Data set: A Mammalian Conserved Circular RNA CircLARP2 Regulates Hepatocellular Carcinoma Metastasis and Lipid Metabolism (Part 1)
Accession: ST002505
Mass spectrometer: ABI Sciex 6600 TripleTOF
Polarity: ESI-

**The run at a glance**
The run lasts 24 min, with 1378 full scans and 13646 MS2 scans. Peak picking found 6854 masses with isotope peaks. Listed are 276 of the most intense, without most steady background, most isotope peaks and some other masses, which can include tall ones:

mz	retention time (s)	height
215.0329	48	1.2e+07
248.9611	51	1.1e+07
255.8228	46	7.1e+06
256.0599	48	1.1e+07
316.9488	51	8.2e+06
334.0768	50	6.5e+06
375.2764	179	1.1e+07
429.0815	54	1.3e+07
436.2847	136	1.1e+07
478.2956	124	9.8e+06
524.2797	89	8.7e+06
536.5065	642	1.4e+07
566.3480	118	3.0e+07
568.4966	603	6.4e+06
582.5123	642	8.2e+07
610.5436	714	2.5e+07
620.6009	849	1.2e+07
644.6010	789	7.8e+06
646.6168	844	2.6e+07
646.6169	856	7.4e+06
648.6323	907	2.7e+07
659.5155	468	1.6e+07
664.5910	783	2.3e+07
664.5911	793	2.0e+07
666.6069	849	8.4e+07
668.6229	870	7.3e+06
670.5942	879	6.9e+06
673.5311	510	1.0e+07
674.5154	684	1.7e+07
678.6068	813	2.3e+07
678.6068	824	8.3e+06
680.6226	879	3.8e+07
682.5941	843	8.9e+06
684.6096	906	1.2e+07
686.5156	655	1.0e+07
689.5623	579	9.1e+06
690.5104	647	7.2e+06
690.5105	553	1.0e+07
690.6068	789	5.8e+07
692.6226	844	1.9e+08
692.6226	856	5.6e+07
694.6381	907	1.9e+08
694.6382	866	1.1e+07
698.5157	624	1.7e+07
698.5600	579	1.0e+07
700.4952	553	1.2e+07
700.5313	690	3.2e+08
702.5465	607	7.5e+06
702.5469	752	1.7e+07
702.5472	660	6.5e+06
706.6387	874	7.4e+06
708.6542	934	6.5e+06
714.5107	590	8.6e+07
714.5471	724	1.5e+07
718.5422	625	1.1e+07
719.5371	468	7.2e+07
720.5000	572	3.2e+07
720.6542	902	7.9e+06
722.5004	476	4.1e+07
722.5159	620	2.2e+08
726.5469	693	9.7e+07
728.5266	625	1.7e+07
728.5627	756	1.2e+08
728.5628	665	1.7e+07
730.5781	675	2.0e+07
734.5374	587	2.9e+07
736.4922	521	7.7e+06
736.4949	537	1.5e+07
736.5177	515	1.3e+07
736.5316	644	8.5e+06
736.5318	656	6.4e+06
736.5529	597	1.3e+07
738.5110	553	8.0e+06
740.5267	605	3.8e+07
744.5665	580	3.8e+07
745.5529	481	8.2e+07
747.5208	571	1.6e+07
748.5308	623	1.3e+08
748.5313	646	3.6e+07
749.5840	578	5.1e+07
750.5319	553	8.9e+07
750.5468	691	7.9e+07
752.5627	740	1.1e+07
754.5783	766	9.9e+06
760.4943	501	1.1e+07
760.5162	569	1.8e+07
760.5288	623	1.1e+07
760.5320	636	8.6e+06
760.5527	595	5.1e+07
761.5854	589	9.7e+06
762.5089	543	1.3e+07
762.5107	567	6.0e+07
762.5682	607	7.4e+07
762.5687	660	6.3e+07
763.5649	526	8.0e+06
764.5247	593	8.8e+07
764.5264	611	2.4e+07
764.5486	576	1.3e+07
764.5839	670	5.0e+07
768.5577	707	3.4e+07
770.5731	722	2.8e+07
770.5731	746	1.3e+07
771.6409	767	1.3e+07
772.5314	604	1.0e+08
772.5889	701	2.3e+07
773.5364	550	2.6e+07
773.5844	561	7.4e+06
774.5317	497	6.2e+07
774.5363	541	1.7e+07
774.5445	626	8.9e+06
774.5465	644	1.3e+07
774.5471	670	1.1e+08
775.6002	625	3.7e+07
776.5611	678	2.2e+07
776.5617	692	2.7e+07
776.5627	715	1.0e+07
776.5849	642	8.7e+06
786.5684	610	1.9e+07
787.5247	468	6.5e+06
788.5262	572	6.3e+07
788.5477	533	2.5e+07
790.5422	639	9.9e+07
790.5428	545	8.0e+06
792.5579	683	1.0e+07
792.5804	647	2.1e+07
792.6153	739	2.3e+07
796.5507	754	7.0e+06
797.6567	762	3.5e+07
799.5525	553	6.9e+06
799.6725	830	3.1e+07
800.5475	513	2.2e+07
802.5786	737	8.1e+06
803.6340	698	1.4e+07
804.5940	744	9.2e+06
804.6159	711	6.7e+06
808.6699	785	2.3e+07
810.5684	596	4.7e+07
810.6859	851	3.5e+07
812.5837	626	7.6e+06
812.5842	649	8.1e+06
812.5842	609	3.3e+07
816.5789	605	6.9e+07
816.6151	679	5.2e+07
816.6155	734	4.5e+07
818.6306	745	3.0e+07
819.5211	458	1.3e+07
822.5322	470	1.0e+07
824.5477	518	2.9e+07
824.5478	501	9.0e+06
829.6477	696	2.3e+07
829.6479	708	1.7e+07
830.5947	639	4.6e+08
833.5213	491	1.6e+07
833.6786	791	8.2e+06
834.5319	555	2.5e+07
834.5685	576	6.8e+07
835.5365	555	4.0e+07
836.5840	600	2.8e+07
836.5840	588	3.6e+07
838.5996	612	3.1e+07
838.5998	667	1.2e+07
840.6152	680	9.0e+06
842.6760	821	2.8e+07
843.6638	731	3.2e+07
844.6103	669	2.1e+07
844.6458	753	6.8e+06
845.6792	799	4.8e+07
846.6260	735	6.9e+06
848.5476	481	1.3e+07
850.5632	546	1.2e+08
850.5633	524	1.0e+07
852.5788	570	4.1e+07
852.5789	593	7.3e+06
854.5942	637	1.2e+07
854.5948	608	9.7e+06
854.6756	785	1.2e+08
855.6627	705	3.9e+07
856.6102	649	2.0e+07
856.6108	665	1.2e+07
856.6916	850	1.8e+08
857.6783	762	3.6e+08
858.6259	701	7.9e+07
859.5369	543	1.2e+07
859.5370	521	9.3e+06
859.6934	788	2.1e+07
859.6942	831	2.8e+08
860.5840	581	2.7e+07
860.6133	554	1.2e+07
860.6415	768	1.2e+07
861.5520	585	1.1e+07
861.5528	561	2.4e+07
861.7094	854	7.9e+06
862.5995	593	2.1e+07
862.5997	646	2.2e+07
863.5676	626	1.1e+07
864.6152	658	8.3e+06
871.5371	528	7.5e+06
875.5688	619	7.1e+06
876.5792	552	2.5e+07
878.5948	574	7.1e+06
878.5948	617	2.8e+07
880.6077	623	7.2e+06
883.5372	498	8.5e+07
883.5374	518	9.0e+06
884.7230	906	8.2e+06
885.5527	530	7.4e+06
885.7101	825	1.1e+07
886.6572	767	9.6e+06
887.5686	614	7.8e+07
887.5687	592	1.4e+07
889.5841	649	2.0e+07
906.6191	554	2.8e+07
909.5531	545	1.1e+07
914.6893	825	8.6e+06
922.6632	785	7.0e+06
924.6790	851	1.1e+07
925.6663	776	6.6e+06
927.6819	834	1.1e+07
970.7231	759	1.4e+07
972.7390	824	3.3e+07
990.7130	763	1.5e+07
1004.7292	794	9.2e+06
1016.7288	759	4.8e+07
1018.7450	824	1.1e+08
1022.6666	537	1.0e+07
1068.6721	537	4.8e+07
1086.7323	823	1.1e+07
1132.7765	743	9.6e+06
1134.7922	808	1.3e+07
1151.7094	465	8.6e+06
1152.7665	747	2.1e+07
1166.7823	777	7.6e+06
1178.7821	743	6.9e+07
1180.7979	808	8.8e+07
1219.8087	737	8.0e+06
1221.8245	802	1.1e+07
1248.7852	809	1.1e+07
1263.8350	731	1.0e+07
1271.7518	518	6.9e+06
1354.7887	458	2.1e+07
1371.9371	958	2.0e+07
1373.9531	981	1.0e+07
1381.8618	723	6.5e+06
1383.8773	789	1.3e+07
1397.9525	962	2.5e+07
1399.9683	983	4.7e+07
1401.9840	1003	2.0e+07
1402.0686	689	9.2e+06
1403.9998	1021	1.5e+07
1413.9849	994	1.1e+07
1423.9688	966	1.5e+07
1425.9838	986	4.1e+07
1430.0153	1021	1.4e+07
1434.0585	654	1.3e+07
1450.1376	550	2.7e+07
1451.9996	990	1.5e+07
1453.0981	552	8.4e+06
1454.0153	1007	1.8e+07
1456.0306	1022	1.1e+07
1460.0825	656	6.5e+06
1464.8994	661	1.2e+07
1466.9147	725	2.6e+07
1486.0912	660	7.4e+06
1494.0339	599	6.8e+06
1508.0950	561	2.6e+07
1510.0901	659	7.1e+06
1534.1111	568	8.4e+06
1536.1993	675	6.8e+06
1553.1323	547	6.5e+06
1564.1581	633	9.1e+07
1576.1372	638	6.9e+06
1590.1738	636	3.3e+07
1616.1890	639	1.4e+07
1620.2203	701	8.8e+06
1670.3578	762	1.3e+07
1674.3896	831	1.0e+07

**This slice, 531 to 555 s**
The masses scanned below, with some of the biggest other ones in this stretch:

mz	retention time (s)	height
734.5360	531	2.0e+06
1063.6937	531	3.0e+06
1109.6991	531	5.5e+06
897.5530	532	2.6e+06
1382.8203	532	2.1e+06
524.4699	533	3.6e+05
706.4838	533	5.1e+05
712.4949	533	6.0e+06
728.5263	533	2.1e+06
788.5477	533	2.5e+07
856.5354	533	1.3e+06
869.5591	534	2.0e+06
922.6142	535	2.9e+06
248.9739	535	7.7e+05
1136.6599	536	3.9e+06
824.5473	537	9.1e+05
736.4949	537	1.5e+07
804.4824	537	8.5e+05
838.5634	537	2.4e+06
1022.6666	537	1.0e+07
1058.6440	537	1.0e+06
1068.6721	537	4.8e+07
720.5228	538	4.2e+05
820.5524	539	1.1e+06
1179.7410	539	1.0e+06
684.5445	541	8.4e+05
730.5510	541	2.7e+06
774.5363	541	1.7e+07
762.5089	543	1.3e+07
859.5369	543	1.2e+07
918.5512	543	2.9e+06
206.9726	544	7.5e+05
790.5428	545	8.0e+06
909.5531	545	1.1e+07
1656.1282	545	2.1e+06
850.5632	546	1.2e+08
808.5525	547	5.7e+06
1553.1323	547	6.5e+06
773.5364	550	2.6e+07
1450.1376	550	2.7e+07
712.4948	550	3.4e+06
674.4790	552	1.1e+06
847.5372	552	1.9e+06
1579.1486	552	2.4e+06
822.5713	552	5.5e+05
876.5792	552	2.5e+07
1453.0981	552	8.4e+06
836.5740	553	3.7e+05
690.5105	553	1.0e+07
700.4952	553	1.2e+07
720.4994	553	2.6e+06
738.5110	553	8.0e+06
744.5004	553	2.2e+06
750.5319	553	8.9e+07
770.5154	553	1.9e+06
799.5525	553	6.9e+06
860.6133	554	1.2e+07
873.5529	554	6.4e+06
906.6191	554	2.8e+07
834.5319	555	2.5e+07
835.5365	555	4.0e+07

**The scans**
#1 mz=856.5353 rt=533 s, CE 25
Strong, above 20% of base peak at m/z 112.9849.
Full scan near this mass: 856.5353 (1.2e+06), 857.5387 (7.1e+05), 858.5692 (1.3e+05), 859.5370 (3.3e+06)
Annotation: Ion formula probably C43H80NNaO12P-. Another ion of the same compound would help confirm this.

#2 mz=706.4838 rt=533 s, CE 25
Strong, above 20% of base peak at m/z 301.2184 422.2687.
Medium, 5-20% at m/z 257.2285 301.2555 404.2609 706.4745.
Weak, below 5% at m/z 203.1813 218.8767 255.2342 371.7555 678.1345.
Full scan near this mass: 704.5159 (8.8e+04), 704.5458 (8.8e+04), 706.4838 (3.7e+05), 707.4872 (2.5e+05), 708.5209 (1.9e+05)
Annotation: Ion formula probably C40H69NO7P-.
Peak formulas, by exact mass:
255.2342 = C16H31O2-
257.2285 = C19H29-
301.2184 = C20H29O2-
301.2555 = C21H33O-
422.2687 = C20H41NO6P-

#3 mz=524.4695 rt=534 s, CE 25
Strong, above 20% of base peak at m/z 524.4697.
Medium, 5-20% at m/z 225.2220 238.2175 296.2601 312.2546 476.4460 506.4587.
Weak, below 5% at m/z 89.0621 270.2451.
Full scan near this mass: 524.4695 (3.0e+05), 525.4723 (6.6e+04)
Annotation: A weak lead: Cer 32:1;O3, C32H63NO4, [M-H]-.
Peak formulas, by exact mass:
238.2175 = C15H28NO-
270.2451 = C16H32NO2-
296.2601 = C18H34NO2-
312.2546 = C18H34NO3-
506.4587 = C32H60NO3- (H2O lost)
524.4697 = precursor

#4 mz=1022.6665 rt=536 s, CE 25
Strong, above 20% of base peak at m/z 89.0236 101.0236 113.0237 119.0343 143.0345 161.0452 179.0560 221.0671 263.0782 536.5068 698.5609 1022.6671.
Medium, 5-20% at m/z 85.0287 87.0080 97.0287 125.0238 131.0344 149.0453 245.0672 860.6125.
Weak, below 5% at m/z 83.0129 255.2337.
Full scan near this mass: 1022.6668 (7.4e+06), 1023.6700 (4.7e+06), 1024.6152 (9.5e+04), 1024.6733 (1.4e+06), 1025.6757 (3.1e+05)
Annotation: [M-H]- of C52H97NO18; a weak lead is iGb3Cer d18:1/16:0, CCCCCCCCCCCCCC=CC(O)C(COC1OC(CO)C(OC2OC(CO)C(O)C(OC3OC(CO)C(O)C(O)C3O)C2O)C(O)C1O)NC(=O)CCCCCCCCCCCCCCC or something close to it. Class: Sphingolipids.
Peak formulas, by exact mass:
125.0238 = C6H5O3-
131.0344 = C5H7O4-
143.0345 = C6H7O4-
149.0453 = C5H9O5-
161.0452 = C6H9O5-
179.0560 = C6H11O6-
221.0671 = C8H13O7-
245.0672 = C10H13O7-
263.0782 = C10H15O8-
698.5609 = C40H76NO8-
860.6125 = C46H86NO13-
1022.6671 = precursor

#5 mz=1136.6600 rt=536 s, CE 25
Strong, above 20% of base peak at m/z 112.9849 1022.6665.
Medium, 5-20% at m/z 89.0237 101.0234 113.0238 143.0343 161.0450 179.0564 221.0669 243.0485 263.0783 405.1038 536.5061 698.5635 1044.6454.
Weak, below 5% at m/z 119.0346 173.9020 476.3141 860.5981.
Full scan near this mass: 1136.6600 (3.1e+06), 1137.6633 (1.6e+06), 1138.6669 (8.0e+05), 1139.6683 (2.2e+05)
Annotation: Appears at about the same time as scan 4, and the two masses fit one molecule, C52H97NO18, as [M-H]- there and [M+CF3COO]- here. That would make the ion C54H97F3NO20-.

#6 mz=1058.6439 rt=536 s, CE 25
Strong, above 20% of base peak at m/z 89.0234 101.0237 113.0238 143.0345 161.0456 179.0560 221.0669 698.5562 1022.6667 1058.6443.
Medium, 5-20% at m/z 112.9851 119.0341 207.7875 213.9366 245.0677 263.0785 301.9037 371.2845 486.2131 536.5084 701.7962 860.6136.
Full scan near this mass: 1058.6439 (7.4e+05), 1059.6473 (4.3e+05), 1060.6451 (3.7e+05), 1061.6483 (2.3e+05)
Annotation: Appears at about the same time as scan 4, and together they fit one molecule, C52H97NO18, as [M-H]- there and [M+Cl]- here. The ion is then C52H97ClNO18-.
Ranked candidates for C52H97NO18 [M+Cl]-:
CCCCCCCCCCCCCC=CC(O)C(COC1OC(CO)C(OC2OC(CO)C(OC3OC(CO)C(O)C(O)C3O)C(O)C2O)C(O)C1O)NC(=O)CCCCCCCCCCCCCCC, p=22%
CCCCCCCCCCCCCC=CC(O)C(COC1OC(COC2OC(COC3OC(CO)C(O)C(O)C3O)C(O)C(O)C2O)C(O)C(O)C1O)NC(=O)CCCCCCCCCCCCCCC, p=11%
iGb3Cer d18:0/16:1, CCCCCCCCCC=CCCCCC(=O)NC(COC1OC(CO)C(OC2OC(CO)C(O)C(OC3OC(CO)C(O)C(O)C3O)C2O)C(O)C1O)C(O)CCCCCCCCCCCCCCC, p=4%
CCCCCCCCCCCCC=CC(O)C(COC1OC(CO)C(OC2OC(CO)C(OC3OC(CO)C(O)C(O)C3O)C(O)C2O)C(O)C1O)NC(=O)CCCCCCCCCCCCCCCC, p=4%
CCCCCCCCCCCCCCCC=CC(O)C(COC1OC(CO)C(OC2OC(CO)C(OC3OC(CO)C(O)C(O)C3O)C(O)C2O)C(O)C1O)NC(=O)CCCCCCCCCCCCC, p=3%
something else, p=56%
Peak formulas, by exact mass:
143.0345 = C6H7O4-
161.0456 = C6H9O5-
179.0560 = C6H11O6-
221.0669 = C8H13O7-
245.0677 = C10H13O7-
263.0785 = C10H15O8-
486.2131 = C20H37ClNO10-
860.6136 = C46H86NO13-
1022.6667 = C52H96NO18- (HCl lost)
1058.6443 = precursor

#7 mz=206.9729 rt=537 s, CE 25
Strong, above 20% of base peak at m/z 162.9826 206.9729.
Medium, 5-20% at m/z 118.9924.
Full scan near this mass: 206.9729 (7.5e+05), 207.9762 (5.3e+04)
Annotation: Reads as inorganic or metal-containing ion.

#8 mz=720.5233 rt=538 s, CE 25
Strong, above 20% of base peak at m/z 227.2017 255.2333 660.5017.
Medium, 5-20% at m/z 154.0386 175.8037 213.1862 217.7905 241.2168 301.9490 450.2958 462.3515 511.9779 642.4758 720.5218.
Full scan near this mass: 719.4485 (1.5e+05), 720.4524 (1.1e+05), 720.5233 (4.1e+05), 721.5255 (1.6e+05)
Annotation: Mass differences fit C2H4O2 to 660.5017, C6H6 to 642.4758.

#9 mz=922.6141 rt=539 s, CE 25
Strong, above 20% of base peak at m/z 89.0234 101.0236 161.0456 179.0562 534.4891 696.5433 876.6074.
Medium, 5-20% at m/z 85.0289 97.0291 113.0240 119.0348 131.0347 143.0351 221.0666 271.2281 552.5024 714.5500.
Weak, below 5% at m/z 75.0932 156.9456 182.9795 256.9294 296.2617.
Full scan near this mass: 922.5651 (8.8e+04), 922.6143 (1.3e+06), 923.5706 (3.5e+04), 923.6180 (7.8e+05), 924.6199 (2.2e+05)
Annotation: Ion formula probably C47H88NO16-.
Peak formulas, by exact mass:
85.0289 = C4H5O2-
97.0291 = C5H5O2-
113.0240 = C5H5O3-
119.0348 = C4H7O4-
131.0347 = C5H7O4-
143.0351 = C6H7O4-
161.0456 = C6H9O5-
179.0562 = C6H11O6-
221.0666 = C8H13O7-
271.2281 = C16H31O3-
552.5024 = C34H66NO4-
696.5433 = C40H74NO8-
876.6074 = C46H86NO14- (CH2O2 lost)

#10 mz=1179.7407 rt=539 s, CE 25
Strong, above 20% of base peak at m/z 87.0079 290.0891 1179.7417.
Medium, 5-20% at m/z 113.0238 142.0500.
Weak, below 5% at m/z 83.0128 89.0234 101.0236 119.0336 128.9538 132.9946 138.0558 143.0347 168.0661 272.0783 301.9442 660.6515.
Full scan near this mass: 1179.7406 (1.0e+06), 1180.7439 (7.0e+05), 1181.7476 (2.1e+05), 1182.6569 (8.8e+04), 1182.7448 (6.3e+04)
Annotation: Likely formula C59H108N2O21 ([M-H]-, ion C59H107N2O21-). Class: Sphingolipids.
Ranked candidates for C59H108N2O21 [M-H]-:
GM3 d18:1/18:0, CCCCCCCCCCCCCC=CC(O)C(COC1OC(CO)C(OC2OC(CO)C(O)C(OC3(C(=O)O)CC(O)C(NC(C)=O)C(C(O)C(O)CO)O3)C2O)C(O)C1O)NC(=O)CCCCCCCCCCCCCCCCC, p=27%
GM3 d20:1/16:0, CCCCCCCCCCCCCCCC=CC(O)C(COC1OC(CO)C(OC2OC(CO)C(O)C(OC3(C(=O)O)CC(O)C(NC(C)=O)C(C(O)C(O)CO)O3)C2O)C(O)C1O)NC(=O)CCCCCCCCCCCCCCC, p=13%
CCCCCCCCCCCCCCCCC=CC(O)C(COC1OC(CO)C(OC2OC(CO)C(O)C(OC3(C(=O)O)CC(O)C(NC(C)=O)C(C(O)C(O)CO)O3)C2O)C(O)C1O)NC(=O)CCCCCCCCCCCCCC, p=4%
CCCCCCCCCCCCCCCCCC=CC(O)C(COC1OC(CO)C(OC2OC(CO)C(O)C(OC3(C(=O)O)CC(O)C(NC(C)=O)C(C(O)C(O)CO)O3)C2O)C(O)C1O)NC(=O)CCCCCCCCCCCCC, p=4%
CCCCCCCCCCC=CC(O)C(COC1OC(CO)C(OC2OC(CO)C(O)C(OC3(C(=O)O)CC(O)C(NC(C)=O)C(C(O)C(O)CO)O3)C2O)C(O)C1O)NC(=O)CCCCCCCCCCCCCCCCCCCC, p=3%
something else, p=49%
Peak formulas, by exact mass:
113.0238 = C5H5O3-
290.0891 = C11H16NO8-
1179.7417 = precursor

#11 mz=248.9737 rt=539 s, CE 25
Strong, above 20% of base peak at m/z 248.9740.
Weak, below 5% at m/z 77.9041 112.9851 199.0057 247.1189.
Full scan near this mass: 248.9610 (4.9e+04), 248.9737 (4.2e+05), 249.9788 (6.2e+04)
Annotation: Reads as inorganic or metal-containing ion.

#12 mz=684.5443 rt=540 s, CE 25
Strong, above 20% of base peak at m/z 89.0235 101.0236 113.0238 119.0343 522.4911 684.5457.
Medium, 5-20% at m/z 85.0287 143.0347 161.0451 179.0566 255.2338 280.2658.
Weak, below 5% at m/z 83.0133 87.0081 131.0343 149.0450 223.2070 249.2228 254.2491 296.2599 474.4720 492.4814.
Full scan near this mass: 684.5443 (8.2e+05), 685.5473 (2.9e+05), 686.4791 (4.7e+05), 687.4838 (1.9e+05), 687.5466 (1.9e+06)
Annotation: Likely formula C39H75NO8 ([M-H]-, ion C39H74NO8-).

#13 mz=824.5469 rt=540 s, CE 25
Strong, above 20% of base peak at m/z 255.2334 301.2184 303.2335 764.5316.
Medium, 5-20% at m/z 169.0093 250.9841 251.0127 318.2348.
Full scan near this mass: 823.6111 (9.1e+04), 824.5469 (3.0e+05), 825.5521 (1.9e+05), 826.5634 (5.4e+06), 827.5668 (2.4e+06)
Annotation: The ion is C45H79NO10P-. Class: Glycerophospholipids.
Peak formulas, by exact mass:
251.0127 = C11H8O5P-
255.2334 = C16H31O2-
301.2184 = C20H29O2-
303.2335 = C20H31O2-

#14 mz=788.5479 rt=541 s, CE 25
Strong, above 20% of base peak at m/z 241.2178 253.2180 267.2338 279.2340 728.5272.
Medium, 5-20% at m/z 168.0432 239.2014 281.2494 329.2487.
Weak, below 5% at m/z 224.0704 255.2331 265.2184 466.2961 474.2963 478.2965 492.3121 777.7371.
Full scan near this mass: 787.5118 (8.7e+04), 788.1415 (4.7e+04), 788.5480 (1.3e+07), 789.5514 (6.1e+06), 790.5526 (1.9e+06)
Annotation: phosphatidylcholine; PC 33:2; C41H78NO8P; [M+HCOO]-.
Peak formulas, by exact mass:
168.0432 = C4H11NO4P-
241.2178 = C15H29O2-
253.2180 = C16H29O2-
267.2338 = C17H31O2-
279.2340 = C18H31O2-
281.2494 = C18H33O2-
329.2487 = C22H33O2-
728.5272 = C40H75NO8P- (C2H4O2 lost)

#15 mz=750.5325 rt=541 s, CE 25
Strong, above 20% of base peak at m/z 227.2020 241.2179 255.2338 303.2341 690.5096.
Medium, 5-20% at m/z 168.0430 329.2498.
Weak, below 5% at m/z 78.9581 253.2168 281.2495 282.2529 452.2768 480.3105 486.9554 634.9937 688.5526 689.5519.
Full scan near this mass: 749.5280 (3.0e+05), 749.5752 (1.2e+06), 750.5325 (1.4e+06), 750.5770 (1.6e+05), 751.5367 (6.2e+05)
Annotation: Lipid: PC 30:0 (C38H76NO8P, [M+HCOO]-). Sum composition; the individual chains are not resolved.
Peak formulas, by exact mass:
168.0430 = C4H11NO4P-
227.2020 = C14H27O2-
241.2179 = C15H29O2-
255.2338 = C16H31O2-
303.2341 = C20H31O2-
329.2498 = C22H33O2-
690.5096 = C37H73NO8P- (C2H4O2 lost)

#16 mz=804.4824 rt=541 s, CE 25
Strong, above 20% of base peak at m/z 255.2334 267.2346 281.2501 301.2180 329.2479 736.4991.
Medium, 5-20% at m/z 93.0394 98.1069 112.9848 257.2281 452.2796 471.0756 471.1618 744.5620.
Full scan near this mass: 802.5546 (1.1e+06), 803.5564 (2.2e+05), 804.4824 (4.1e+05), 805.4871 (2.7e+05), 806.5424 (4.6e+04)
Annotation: Ion formula probably C42H72NNaO10P-. Another ion of the same compound would help confirm this.
Peak formulas, by exact mass:
255.2334 = C16H31O2-
257.2281 = C19H29-
267.2346 = C17H31O2-
281.2501 = C18H33O2-
301.2180 = C20H29O2-
329.2479 = C20H34NaO2-

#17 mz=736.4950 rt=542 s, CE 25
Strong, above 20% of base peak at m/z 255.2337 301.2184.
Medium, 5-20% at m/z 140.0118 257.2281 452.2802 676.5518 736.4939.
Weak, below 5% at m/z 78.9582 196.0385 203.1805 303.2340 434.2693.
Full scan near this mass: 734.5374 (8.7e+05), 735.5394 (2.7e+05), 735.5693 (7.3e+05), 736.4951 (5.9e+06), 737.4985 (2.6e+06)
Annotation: PE 16:0_20:5, C41H72NO8P, [M-H]-; phosphatidylethanolamine by its class-specific fragments.
Peak formulas, by exact mass:
140.0118 = C2H7NO4P-
255.2337 = C16H31O2-
257.2281 = C19H29-
301.2184 = C20H29O2-
452.2802 = C21H43NO7P-
736.4939 = precursor

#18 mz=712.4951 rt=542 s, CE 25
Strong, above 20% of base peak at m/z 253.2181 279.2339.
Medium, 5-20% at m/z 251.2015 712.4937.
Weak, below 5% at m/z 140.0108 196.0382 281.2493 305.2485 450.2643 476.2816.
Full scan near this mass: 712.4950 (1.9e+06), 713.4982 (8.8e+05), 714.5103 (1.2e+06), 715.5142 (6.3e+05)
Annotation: Lipid: PE 16:1_18:2 (C39H72NO8P, [M-H]-).
Peak formulas, by exact mass:
251.2015 = C16H27O2-
253.2181 = C16H29O2-
279.2339 = C18H31O2-
281.2493 = C18H33O2-
712.4937 = precursor

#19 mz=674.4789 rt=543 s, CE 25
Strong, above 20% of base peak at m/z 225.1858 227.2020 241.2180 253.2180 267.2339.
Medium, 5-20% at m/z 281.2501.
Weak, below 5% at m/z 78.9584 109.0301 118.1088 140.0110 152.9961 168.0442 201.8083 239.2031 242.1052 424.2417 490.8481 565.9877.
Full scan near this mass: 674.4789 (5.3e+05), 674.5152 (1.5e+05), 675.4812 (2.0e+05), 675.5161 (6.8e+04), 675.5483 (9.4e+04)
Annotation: [M-H]- of PE 31:1, C36H70NO8P (rule-based lipid annotation).
Peak formulas, by exact mass:
225.1858 = C14H25O2-
227.2020 = C14H27O2-
241.2180 = C15H29O2-
253.2180 = C16H29O2-
267.2339 = C17H31O2-
281.2501 = C18H33O2-

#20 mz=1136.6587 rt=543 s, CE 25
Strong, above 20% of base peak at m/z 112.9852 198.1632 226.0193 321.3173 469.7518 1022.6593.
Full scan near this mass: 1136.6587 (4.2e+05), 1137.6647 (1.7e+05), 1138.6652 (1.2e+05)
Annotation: Elutes with scan 4, and together they fit one molecule, C52H97NO18, as [M-H]- there and [M+CF3COO]- here. From this scan alone: The ion is C54H99NNaO22-. Another ion of the same compound would help confirm this.
Peak formulas, by exact mass:
112.9852 = C2H2NaO4-
226.0193 = C3H9NNaO9-
321.3173 = C22H41O-

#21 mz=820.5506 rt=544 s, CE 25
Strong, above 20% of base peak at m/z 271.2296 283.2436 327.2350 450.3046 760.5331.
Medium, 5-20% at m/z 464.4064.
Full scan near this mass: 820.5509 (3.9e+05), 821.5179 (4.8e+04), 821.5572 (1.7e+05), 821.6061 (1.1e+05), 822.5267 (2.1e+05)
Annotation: Ion formula probably C46H79NO9P-.
Peak formulas, by exact mass:
271.2296 = C16H31O3-
283.2436 = C21H31-
327.2350 = C22H31O2-
760.5331 = C44H75NO7P- (C2H4O2 lost)

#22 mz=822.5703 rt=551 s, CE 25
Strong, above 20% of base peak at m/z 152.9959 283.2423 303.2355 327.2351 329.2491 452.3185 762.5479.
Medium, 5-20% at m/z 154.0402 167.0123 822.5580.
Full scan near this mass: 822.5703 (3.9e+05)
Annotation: A weak lead: PC 34:1;O, C42H82NO9P, [M+HCOO]-. The selected precursor is its M+2 isotope peak.

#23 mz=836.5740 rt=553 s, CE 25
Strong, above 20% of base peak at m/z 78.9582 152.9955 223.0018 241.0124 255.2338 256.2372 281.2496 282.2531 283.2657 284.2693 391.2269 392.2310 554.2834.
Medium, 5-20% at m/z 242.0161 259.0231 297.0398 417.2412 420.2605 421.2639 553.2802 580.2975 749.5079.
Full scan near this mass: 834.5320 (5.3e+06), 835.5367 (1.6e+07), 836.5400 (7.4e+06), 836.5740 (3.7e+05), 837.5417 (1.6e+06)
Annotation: Ion formula probably C47H81NO9P-. The selected precursor is its M+2 isotope peak. The spectrum may be mixed.

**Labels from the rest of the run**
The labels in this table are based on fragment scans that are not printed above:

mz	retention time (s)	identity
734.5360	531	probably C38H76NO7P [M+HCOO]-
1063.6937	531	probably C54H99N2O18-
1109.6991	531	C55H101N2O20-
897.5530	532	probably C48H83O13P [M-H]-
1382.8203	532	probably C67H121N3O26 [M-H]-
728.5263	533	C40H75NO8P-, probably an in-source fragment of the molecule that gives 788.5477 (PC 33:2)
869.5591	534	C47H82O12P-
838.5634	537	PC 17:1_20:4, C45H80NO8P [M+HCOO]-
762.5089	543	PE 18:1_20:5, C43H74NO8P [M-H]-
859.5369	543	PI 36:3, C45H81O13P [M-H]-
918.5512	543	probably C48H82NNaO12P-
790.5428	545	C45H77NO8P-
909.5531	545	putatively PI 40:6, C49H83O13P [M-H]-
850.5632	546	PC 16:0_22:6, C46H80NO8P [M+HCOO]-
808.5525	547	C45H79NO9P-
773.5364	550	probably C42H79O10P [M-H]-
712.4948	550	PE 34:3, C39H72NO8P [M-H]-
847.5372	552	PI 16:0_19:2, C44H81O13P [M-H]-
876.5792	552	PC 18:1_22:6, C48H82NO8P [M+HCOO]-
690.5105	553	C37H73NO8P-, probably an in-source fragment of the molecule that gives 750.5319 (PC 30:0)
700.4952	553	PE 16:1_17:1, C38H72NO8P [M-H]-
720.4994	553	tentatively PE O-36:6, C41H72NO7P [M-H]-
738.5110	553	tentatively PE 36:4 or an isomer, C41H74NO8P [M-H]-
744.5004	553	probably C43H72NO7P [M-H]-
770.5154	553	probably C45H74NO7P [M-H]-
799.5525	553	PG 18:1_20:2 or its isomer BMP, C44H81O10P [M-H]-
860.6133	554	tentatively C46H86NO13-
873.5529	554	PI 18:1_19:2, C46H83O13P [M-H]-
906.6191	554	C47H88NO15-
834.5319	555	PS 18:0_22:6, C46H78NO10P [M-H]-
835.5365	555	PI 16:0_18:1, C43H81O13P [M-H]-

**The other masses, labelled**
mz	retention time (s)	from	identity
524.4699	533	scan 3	tentatively Cer 32:1;O3, C32H63NO4 [M-H]-
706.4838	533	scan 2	tentatively C40H69NO7P-
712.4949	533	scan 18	PE 16:1_18:2, C39H72NO8P [M-H]-
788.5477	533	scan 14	PC 33:2, C41H78NO8P [M+HCOO]-
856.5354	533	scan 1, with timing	probably [M+HCOO+HCOONa]- of the molecule that gives 788.5477 (PC 33:2)
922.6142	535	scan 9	tentatively C47H88NO16-
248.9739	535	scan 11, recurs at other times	probably an inorganic or metal-containing ion (perhaps background, or a peak's tail)
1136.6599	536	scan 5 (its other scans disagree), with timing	probably [M+CF3COO]- of the molecule that gives 1022.6666 (tentatively iGb3Cer d18:1/16:0 or an isomer)
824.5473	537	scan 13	C45H79NO10P-
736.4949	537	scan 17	PE 16:0_20:5, C41H72NO8P [M-H]-
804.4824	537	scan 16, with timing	probably [M-H+HCOONa]- of the molecule that gives 736.4949 (PE 16:0_20:5)
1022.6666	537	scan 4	tentatively iGb3Cer d18:1/16:0 or an isomer, C52H97NO18 [M-H]-
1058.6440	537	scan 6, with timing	probably [M+Cl]- of the molecule that gives 1022.6666 (tentatively iGb3Cer d18:1/16:0 or an isomer)
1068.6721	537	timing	probably [M+HCOO]- of the molecule that gives 1022.6666 (tentatively iGb3Cer d18:1/16:0 or an isomer)
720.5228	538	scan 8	unassigned
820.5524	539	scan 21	tentatively C46H79NO9P-
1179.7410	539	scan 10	probably C59H108N2O21 [M-H]-
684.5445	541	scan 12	probably C39H75NO8 [M-H]-
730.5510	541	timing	probably [M+HCOO]- of the molecule that gives 684.5445 (C39H75NO8)
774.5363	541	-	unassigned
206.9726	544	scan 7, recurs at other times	probably an inorganic or metal-containing ion (perhaps background, or a peak's tail)
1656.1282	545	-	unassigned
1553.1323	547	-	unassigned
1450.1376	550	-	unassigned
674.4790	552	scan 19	PE 31:1, C36H70NO8P [M-H]-
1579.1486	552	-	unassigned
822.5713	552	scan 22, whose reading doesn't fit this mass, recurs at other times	unassigned (perhaps background, or a peak's tail)
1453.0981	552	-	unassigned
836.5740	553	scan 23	perhaps an isotope peak of C47H81NO9P-
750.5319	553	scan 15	PC 30:0, C38H76NO8P [M+HCOO]-

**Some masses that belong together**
- At 533 s, 3 masses probably come from one molecule, PC 33:2 (C41H78NO8P): 788.5477 [M+HCOO]-, 856.5354 [M+HCOO+HCOONa]- and 728.5263 fragment.
- At 537 s, 2 masses probably come from one molecule, PE 16:0_20:5 (C41H72NO8P): 736.4949 [M-H]- and 804.4824 [M-H+HCOONa]-.
- At 537 s, 4 masses probably come from one molecule, tentatively iGb3Cer d18:1/16:0 or an isomer (C52H97NO18): 1022.6666 [M-H]-, 1068.6721 [M+HCOO]-, 1058.6440 [M+Cl]- and 1136.6599 [M+CF3COO]-.
- At 541 s, 2 masses probably come from one molecule, C39H75NO8: 684.5445 [M-H]- and 730.5510 [M+HCOO]-.
- At 553 s, 2 masses probably come from one molecule, PC 30:0 (C38H76NO8P): 750.5319 [M+HCOO]- and 690.5105 fragment.